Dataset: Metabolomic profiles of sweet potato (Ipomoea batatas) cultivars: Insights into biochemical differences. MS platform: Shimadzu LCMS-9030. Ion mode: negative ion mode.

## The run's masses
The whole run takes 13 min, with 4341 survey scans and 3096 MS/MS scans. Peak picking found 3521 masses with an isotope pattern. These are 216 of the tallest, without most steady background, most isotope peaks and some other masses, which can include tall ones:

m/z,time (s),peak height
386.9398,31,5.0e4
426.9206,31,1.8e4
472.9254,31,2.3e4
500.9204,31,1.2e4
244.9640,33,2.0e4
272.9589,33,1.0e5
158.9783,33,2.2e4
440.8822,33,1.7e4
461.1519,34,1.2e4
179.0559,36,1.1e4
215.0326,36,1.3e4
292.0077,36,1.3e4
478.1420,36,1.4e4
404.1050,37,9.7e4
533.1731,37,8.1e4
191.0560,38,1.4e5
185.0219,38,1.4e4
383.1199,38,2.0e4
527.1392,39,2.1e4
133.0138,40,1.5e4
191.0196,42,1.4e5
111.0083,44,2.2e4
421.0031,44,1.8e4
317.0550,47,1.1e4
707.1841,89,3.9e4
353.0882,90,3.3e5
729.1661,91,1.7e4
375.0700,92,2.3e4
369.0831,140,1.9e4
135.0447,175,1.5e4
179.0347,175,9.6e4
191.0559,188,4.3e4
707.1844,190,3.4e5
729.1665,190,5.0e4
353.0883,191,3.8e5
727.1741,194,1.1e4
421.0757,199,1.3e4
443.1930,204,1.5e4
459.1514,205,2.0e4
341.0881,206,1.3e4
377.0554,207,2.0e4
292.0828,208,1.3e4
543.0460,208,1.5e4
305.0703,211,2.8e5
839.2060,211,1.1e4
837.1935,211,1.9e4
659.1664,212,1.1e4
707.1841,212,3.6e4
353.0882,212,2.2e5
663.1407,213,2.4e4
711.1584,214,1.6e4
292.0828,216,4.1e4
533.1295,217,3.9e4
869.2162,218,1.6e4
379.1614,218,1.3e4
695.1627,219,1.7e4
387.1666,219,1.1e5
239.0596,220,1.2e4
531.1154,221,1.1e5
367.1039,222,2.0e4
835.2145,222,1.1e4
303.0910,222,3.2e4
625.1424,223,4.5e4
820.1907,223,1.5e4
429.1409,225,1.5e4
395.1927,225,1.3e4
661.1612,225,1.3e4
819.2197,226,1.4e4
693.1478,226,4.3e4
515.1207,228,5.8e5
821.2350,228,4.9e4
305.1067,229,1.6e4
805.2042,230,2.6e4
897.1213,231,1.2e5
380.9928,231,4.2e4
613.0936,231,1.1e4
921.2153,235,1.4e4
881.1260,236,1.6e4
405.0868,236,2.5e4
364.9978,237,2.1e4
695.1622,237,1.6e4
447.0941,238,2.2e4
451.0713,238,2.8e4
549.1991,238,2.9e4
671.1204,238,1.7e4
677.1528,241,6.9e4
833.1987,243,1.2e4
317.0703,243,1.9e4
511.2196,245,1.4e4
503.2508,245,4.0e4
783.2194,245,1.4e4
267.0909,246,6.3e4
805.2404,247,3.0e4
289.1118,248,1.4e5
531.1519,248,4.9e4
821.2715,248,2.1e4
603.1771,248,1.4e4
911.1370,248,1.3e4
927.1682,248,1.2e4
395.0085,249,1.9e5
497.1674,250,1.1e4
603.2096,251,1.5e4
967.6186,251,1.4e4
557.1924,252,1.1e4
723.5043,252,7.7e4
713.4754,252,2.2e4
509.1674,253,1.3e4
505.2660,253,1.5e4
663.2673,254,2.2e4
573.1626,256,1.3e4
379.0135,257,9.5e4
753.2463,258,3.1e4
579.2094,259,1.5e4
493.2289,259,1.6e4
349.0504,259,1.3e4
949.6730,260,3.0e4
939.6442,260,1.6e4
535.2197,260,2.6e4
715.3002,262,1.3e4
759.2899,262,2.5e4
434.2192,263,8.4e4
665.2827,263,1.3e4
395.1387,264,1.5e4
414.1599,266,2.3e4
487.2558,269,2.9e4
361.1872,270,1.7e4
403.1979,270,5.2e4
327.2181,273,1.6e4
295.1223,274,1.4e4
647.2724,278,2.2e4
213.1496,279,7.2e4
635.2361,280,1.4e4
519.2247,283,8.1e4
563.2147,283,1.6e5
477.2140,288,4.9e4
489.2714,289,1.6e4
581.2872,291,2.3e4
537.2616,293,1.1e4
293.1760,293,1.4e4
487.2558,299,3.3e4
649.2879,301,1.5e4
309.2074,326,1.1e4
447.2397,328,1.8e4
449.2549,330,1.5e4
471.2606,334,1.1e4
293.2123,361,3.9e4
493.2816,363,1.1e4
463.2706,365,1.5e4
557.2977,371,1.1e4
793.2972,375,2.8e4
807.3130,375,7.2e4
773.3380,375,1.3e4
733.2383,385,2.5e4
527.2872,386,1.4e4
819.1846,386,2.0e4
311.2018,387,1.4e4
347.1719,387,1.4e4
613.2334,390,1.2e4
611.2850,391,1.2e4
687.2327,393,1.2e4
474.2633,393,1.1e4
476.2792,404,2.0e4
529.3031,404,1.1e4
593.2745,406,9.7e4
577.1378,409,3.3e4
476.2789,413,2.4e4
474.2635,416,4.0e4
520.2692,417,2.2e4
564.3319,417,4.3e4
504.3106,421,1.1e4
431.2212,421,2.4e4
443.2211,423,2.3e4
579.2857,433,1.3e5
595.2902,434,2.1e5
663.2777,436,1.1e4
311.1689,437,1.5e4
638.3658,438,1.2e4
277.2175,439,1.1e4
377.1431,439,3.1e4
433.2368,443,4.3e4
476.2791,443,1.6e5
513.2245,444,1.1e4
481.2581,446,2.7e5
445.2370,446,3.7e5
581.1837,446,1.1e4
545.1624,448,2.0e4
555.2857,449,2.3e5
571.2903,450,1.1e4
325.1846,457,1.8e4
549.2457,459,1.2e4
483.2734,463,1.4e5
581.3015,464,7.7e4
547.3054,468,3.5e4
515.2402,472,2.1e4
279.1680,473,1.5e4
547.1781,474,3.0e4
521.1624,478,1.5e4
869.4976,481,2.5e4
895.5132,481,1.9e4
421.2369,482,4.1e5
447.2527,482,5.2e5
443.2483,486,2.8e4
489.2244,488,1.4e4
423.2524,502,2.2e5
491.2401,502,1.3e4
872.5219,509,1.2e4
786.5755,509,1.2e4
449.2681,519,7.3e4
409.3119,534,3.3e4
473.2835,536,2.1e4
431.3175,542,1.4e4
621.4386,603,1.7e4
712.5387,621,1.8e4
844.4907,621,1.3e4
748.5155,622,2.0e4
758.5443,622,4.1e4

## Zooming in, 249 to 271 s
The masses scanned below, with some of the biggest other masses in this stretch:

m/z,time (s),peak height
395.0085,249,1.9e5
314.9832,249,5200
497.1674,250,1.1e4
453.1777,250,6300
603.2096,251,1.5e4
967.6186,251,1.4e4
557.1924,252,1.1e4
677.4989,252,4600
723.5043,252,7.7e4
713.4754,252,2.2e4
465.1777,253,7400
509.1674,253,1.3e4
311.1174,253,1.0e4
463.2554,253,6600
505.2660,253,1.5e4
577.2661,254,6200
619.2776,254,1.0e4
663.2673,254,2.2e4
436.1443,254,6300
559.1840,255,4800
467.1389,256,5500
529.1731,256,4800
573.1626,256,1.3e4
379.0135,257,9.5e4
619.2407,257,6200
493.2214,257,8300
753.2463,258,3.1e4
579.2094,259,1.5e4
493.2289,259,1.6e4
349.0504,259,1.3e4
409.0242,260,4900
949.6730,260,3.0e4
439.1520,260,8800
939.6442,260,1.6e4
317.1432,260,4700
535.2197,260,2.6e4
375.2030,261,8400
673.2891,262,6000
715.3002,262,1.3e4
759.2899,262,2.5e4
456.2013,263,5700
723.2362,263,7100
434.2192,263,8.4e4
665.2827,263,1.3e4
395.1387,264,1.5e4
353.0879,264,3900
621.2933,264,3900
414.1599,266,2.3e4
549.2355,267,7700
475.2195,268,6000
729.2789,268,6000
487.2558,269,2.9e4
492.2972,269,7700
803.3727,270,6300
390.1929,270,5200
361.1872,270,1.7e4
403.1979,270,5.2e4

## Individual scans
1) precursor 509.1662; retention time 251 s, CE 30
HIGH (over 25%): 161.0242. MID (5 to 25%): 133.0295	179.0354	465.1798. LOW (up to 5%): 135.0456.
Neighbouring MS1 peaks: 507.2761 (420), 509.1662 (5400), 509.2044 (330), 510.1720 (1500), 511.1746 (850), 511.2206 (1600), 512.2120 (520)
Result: Ion C24H29O12-, likely [M-H]- of C24H30O12; structure open. (p = 0.99).
Fragment ions: 179.0354: C9H7O4-; 161.0242: C9H5O3-; 135.0456: C8H7O2-; 133.0295: C8H5O2-

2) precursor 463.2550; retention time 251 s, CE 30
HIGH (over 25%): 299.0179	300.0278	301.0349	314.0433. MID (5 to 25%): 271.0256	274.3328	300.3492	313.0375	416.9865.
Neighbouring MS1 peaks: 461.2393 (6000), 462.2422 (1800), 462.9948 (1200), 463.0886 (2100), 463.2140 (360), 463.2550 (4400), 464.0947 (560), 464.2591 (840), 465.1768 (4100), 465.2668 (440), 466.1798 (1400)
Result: Best ion formula, uncertain: C22H39O10-. A better scan would help confirm this. Much of the strong signal is not assigned to this ion.

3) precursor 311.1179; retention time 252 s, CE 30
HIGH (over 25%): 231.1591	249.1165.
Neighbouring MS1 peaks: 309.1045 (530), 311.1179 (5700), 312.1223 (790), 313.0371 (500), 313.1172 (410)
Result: Ion C12H23O7S-, likely [M-H]- of C12H24O7S; structure open. A better scan would help confirm this. (p = 0.80).
Fragment ions: 249.1165: C11H21O4S- (loss of CH2O3); 231.1591: C12H23O4- (loss of SO3)
Ranked candidates for C12H24O7S [M-H]-: CC(CCCCCCCC(O)CC(=O)O)OS(=O)(=O)O (in silico), p=10%; not listed, p=90%

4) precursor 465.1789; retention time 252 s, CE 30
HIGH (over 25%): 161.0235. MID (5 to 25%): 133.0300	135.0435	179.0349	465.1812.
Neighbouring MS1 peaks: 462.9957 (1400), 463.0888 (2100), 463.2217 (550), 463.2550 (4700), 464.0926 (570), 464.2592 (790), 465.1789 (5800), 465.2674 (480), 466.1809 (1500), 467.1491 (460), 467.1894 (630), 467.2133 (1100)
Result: Ion C23H29O10-, likely [M-H]- of C23H30O10; structure open. (p = 0.82).
Fragment ions: 465.1812: C23H29O10- precursor; 179.0349: C9H7O4-; 161.0235: C9H5O3-; 133.0300: C8H5O2-

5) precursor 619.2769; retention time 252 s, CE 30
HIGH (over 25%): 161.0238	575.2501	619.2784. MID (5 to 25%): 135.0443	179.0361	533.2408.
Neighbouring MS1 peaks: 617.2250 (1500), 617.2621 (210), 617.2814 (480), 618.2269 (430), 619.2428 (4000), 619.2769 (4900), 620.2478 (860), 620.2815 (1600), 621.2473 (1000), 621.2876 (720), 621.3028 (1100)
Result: Ion C32H43O12-, likely [M-H]- of C32H44O12; structure open. (p = 0.95).
Fragment ions: 619.2784: C32H43O12- precursor; 575.2501: C30H39O11- (loss of C2H4O); 533.2408: C28H37O10- (loss of C4H6O2); 161.0238: C9H5O3-; 135.0443: C8H7O2-

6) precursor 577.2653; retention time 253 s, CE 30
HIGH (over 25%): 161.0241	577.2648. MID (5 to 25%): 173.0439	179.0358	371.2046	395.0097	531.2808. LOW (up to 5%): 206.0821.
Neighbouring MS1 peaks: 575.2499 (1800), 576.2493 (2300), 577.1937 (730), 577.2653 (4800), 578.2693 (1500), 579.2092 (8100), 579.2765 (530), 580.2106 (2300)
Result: Ion C30H41O11-, likely [M-H]- of C30H42O11; structure open. A better scan would help confirm this. (p = 0.90).
Fragment ions: 577.2648: C30H41O11- precursor; 161.0241: C9H5O3-

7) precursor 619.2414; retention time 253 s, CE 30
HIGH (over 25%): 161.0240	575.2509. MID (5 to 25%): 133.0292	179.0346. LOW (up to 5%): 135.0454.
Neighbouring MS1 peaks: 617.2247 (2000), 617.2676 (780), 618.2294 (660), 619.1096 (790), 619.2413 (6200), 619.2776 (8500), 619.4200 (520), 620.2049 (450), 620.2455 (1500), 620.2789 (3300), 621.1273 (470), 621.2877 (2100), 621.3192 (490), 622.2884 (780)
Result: Best ion formula, uncertain: C31H39O13-. (p = 0.60) The spectrum may be mixed.
Fragment ions: 575.2509: C30H39O11- (loss of CO2); 179.0346: C9H7O4-; 161.0240: C9H5O3-; 135.0454: C8H7O2-; 133.0292: C8H5O2-

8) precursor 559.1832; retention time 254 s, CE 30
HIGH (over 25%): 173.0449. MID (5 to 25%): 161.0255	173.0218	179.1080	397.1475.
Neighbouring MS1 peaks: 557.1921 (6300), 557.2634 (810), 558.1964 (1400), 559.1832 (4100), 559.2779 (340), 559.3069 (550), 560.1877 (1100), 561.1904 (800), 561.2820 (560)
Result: Ion C28H31O12-, likely [M-H]- of C28H32O12; structure open. (p = 0.98).
Fragment ions: 179.1080: C11H15O2-; 173.0449: C7H9O5-

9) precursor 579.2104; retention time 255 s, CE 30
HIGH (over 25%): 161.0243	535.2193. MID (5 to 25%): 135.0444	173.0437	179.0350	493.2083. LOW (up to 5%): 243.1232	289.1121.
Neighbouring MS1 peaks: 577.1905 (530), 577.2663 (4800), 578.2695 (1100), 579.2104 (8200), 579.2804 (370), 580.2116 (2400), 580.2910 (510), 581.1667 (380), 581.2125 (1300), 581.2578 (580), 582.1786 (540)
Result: Ion C28H35O13-, likely [M-H]- of C28H36O13; structure open. (p = 0.96).
Fragment ions: 535.2193: C27H35O11- (loss of CO2); 493.2083: C25H33O10- (loss of C3H2O3); 243.1232: C12H19O5-; 179.0350: C9H7O4-; 161.0243: C9H5O3-; 135.0444: C8H7O2-

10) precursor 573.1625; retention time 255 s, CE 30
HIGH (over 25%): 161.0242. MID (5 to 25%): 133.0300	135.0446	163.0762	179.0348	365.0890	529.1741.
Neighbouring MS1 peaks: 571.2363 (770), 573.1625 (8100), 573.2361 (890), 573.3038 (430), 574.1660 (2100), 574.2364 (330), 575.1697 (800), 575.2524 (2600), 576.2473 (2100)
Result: Ion C28H29O13-, likely [M-H]- of C28H30O13; structure open. (p = 0.99).
Fragment ions: 365.0890: C17H17O9-; 179.0348: C9H7O4-; 163.0762: C10H11O2-; 161.0242: C9H5O3-; 135.0446: C8H7O2-; 133.0300: C8H5O2-

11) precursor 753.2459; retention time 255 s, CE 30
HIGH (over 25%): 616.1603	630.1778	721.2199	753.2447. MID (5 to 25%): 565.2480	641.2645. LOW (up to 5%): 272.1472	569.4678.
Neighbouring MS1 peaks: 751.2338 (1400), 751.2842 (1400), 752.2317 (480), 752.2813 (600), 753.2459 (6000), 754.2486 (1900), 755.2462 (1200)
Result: Precursor loses CH4O to 721.2199. Formula candidates: C25H46N4O20P-, score 0.55. If right, neutral C25H47N4O20P, [M-H]-. Assuming C25H46N4O20P-: assigned product ions: 721.2199 C24H42N4O19P-, 272.1472 C8H22N3O7-.

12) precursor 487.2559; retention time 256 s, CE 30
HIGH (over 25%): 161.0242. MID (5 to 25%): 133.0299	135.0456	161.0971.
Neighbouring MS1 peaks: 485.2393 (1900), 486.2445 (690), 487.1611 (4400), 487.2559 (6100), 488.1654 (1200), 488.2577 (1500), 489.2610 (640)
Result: Best ion formula, uncertain: C24H39O10-. (p = 0.60).
Fragment ions: 161.0971: C11H13O-; 161.0242: C9H5O3-; 135.0456: C8H7O2-; 133.0299: C8H5O2-

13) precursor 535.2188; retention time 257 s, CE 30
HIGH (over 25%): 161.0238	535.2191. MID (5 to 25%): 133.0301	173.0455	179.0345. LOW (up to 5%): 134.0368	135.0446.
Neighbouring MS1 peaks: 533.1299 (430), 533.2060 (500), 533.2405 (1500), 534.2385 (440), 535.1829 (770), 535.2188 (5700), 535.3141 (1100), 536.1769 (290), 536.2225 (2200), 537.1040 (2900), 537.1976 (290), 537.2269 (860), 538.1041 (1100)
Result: Elutes with scan 9, which has this ion among its fragments, so it may be a piece broken off in the ion source. Going by this scan only: Ion C27H35O11-, likely [M-H]- of C27H36O11; structure open. (p = 0.98).
Fragment ions: 535.2191: C27H35O11- precursor; 179.0345: C9H7O4-; 173.0455: C7H9O5-; 161.0238: C9H5O3-; 135.0446: C8H7O2-; 133.0301: C8H5O2-

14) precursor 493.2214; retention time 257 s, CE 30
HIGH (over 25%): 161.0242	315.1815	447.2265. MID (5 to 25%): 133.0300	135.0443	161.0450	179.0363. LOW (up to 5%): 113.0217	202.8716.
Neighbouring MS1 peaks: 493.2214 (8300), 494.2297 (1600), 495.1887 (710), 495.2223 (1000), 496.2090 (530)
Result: Unknown.

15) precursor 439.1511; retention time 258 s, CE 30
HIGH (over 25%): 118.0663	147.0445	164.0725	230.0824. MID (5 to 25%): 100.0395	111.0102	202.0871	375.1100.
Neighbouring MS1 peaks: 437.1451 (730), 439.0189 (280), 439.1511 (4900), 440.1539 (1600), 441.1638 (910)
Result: Best ion formula, uncertain: C23H23N2O7-. (p = 0.69).
Fragment ions: 230.0824: C13H12NO3-; 202.0871: C12H12NO2-; 164.0725: C9H10NO2-; 147.0445: C9H7O2-; 118.0663: C8H8N-; 100.0395: C4H6NO2-
Ranked candidates for C23H24N2O7 [M-H]-: bis[(2S)-2-amino-3-phenylpropanoyl] 2-oxopentanedioate, NC(Cc1ccccc1)C(=O)OC(=O)CCC(=O)C(=O)OC(=O)C(N)Cc1ccccc1, p=7%; CCOc1cccc(C2NC(C)(C(=O)O)C3C(=O)N(c4ccccc4OC)C(=O)C23)c1O, p=4%; not listed, p=89%

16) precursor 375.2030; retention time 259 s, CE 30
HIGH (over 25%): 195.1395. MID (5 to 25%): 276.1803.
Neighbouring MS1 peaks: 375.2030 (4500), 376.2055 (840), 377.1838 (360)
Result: Composition C18H31O8-; not identified further. A better scan would help confirm this. (p = 0.94).
Fragment ions: 195.1395: C12H19O2-
Ranked candidates for C18H32O8 [M-H]-: O=C(O)CCCCCCCC=CCCOC1OC(CO)C(O)C(O)C1O, p=30%; CCCCCC(CCC1CCC(=O)O1)OC1OC(CO)C(O)C(O)C1O, p=5%; not listed, p=65%

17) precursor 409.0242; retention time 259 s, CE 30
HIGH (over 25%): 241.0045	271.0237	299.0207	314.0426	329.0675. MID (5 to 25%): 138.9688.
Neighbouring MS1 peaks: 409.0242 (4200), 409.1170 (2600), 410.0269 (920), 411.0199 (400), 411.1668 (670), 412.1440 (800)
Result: Ion C17H13O10S-, likely [M-H]- of C17H14O10S; structure open. (p = 0.96).
Fragment ions: 329.0675: C17H13O7- (loss of SO3); 314.0426: C16H10O7-•

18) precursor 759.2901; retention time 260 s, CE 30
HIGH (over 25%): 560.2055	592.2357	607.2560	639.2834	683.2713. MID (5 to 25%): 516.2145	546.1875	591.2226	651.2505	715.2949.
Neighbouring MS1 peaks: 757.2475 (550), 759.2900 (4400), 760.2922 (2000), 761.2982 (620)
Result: C37H42F3N4O10- fits the precursor's mass; [M-H]- of C37H43F3N4O10. Structure not assigned.
Fragment ions: 715.2949: C36H42F3N4O8- (loss of CO2)

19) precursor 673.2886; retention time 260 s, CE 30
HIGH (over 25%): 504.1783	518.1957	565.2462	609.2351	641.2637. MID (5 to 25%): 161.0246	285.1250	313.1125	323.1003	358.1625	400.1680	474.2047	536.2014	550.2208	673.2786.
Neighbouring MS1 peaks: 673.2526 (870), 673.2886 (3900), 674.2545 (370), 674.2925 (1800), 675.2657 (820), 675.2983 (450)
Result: Ion C36H41N4O9-, likely [M-H]- of C36H42N4O9; structure open. (p = 0.88). Likely class: Tetrapyrroles and derivatives.
Fragment ions: 641.2637: C35H37N4O8- (loss of CH4O); 609.2351: C34H33N4O7-; 536.2014: C28H30N3O8-; 518.1957: C33H28NO5-; 504.1783: C27H26N3O7-; 358.1625: C15H24N3O7-; 323.1003: C13H15N4O6-; 285.1250: C16H17N2O3-; 161.0246: C9H5O3-

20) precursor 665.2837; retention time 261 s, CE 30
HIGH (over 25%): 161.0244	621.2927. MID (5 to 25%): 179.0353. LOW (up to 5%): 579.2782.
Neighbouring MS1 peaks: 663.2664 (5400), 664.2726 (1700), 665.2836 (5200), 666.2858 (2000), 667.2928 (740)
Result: Composition C33H45O14-; not identified further. (p = 0.99).
Fragment ions: 621.2927: C32H45O12- (loss of CO2); 579.2782: C30H43O11- (loss of C3H2O3); 179.0353: C9H7O4-; 161.0244: C9H5O3-

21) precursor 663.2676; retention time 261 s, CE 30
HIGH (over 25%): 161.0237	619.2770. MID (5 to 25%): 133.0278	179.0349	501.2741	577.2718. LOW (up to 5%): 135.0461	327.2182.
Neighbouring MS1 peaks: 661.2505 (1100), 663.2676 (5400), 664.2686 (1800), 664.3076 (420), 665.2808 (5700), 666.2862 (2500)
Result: Best ion formula, uncertain: C33H43O14-. (p = 0.80).
Fragment ions: 619.2770: C32H43O12- (loss of CO2); 327.2182: C18H31O5-; 179.0349: C9H7O4-; 161.0237: C9H5O3-

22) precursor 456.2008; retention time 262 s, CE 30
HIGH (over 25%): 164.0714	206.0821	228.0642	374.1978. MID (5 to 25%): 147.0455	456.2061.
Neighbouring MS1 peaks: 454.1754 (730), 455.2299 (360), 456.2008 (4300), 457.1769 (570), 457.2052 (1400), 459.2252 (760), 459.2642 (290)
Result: Ion C23H31NNaO7-, likely [M+Na-2H]- of C23H33NO7; structure open. (p = 0.72). Likely class: Carboxylic acids and derivatives. Another ion of the same compound would help confirm this.
Fragment ions: 374.1978: C21H28NO5- (loss of C2H3NaO2); 228.0642: C11H11NNaO3-; 206.0821: C11H12NO3-; 164.0714: C9H10NO2-; 147.0455: C9H7O2-

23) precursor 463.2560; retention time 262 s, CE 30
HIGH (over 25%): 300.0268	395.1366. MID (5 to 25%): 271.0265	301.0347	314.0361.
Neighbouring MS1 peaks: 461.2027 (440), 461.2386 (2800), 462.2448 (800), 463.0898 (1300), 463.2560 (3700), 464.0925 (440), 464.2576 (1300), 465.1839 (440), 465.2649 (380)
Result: Best ion formula, uncertain: C22H39O10-. A better scan would help confirm this. Much of the strong signal is not assigned to this ion.

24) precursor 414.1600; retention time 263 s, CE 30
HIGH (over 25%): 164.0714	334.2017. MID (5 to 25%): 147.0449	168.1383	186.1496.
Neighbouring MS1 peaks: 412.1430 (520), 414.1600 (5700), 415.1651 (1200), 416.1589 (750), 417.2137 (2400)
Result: Ion C19H28NO7S-, likely [M-H]- of C19H29NO7S; structure open. (p = 0.89).
Fragment ions: 334.2017: C19H28NO4- (loss of SO3); 186.1496: C10H20NO2-; 168.1383: C10H18NO-; 164.0714: C9H10NO2-; 147.0449: C9H7O2-
Ranked candidates for C19H29NO7S [M-H]-: O=C(CCCCCCCCCOS(=O)(=O)O)NC(Cc1ccccc1)C(=O)O (in silico), p=14%; not listed, p=86%

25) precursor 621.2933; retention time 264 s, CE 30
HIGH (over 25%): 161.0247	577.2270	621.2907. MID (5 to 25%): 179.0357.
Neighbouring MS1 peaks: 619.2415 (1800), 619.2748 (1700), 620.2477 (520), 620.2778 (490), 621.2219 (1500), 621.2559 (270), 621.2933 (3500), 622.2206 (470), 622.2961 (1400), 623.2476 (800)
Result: Appears at about the same time as scan 20, whose fragments include this mass, so it may be a piece formed before the scan. From this scan alone: Ion C32H45O12-, likely [M-H]- of C32H46O12; structure open. (p = 0.95).
Fragment ions: 621.2907: C32H45O12- precursor; 577.2270: C29H37O12- (loss of C3H8); 179.0357: C9H7O4-; 161.0247: C9H5O3-

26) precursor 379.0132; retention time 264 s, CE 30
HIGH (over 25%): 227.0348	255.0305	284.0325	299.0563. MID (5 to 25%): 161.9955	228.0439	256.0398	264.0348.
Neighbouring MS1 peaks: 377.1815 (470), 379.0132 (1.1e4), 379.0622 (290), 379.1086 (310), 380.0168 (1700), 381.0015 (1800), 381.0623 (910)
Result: Ion C16H11O9S-, likely [M-H]- of C16H12O9S; structure open. (p = 0.99). Likely class: Flavonoids.
Fragment ions: 299.0563: C16H11O6- (loss of SO3); 284.0325: C15H8O6-•; 227.0348: C13H7O4-
Ranked candidates for C16H12O9S [M-H]-: COc1c(-c2ccc(O)cc2)oc2cc(OS(=O)(=O)O)cc(O)c2c1=O (in silico), p=13%; not listed, p=87%

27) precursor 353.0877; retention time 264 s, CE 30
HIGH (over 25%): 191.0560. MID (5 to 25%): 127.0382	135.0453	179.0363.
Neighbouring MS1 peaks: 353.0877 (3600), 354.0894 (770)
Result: [M-H]- of C16H18O9, probably Chlorogenic Acid, O=C(C=Cc1ccc(O)c(O)c1)OC1CC(O)(C(=O)O)CC(O)C1O. (p = 0.85).
Fragment ions: 191.0560: C7H11O6- quinate; 135.0453: C8H7O2- from *C=Cc1ccc(O)c(O)c1
Ranked candidates for C16H18O9 [M-H]-: Chlorogenic Acid, O=C(C=Cc1ccc(O)c(O)c1)OC1CC(O)(C(=O)O)CC(O)C1O, p=85%; Cryptochlorogenic acid, O=C(C=Cc1ccc(O)c(O)c1)OC1C(O)CC(O)(C(=O)O)CC1O, p=4%; not listed, p=11%

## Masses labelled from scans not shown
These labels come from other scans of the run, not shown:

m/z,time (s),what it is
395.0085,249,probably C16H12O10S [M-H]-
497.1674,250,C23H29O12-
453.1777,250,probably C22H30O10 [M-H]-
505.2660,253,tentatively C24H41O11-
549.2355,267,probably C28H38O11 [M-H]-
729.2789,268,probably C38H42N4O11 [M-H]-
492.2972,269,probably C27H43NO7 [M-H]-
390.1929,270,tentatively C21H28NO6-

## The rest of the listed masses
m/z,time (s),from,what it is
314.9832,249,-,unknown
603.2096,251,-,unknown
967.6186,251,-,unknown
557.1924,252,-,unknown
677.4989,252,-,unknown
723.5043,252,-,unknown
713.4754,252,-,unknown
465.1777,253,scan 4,probably C23H30O10 [M-H]-
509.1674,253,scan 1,probably C24H30O12 [M-H]-
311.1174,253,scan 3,probably C12H24O7S [M-H]-
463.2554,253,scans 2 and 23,tentatively C22H39O10- (the spectrum may be mixed)
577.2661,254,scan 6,probably C30H42O11 [M-H]-
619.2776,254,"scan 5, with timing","C32H43O12-, probably an in-source fragment of the molecule that gives 663.2673 (tentatively C33H43O14-)"
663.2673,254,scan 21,tentatively C33H43O14-
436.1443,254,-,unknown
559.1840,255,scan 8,probably C28H32O12 [M-H]-
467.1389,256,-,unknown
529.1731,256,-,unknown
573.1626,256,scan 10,probably C28H30O13 [M-H]-
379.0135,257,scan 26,probably C16H12O9S [M-H]-
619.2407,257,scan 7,tentatively C31H39O13- (the spectrum may be mixed)
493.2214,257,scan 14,unknown
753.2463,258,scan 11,unknown
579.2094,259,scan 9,probably C28H36O13 [M-H]-
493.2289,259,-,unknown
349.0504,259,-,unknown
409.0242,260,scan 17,probably C17H14O10S [M-H]-
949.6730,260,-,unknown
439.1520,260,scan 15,tentatively C23H23N2O7-
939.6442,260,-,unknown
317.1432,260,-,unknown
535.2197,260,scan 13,probably C27H36O11 [M-H]-
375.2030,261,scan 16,probably C18H31O8-
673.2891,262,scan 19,probably C36H42N4O9 [M-H]-
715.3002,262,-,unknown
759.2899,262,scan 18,probably C37H43F3N4O10 [M-H]-
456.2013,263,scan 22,probably C23H33NO7 [M+Na-2H]-
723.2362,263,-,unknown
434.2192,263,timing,probably [M-H]- of the molecule that gives 456.2013 (C23H33NO7)
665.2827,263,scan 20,C33H45O14-
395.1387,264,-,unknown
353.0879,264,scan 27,"likely Chlorogenic Acid, C16H18O9 [M-H]-"
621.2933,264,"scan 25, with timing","C32H45O12-, probably an in-source fragment of the molecule that gives 665.2827 (C33H45O14-)"
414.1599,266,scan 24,probably C19H29NO7S [M-H]-
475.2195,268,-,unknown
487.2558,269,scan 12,tentatively C24H39O10-
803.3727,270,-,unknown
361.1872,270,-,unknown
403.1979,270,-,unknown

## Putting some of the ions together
- At 263 s, 2 masses probably come from one molecule, C23H33NO7: 456.2013 [M+Na-2H]- and 434.2192 [M-H]-.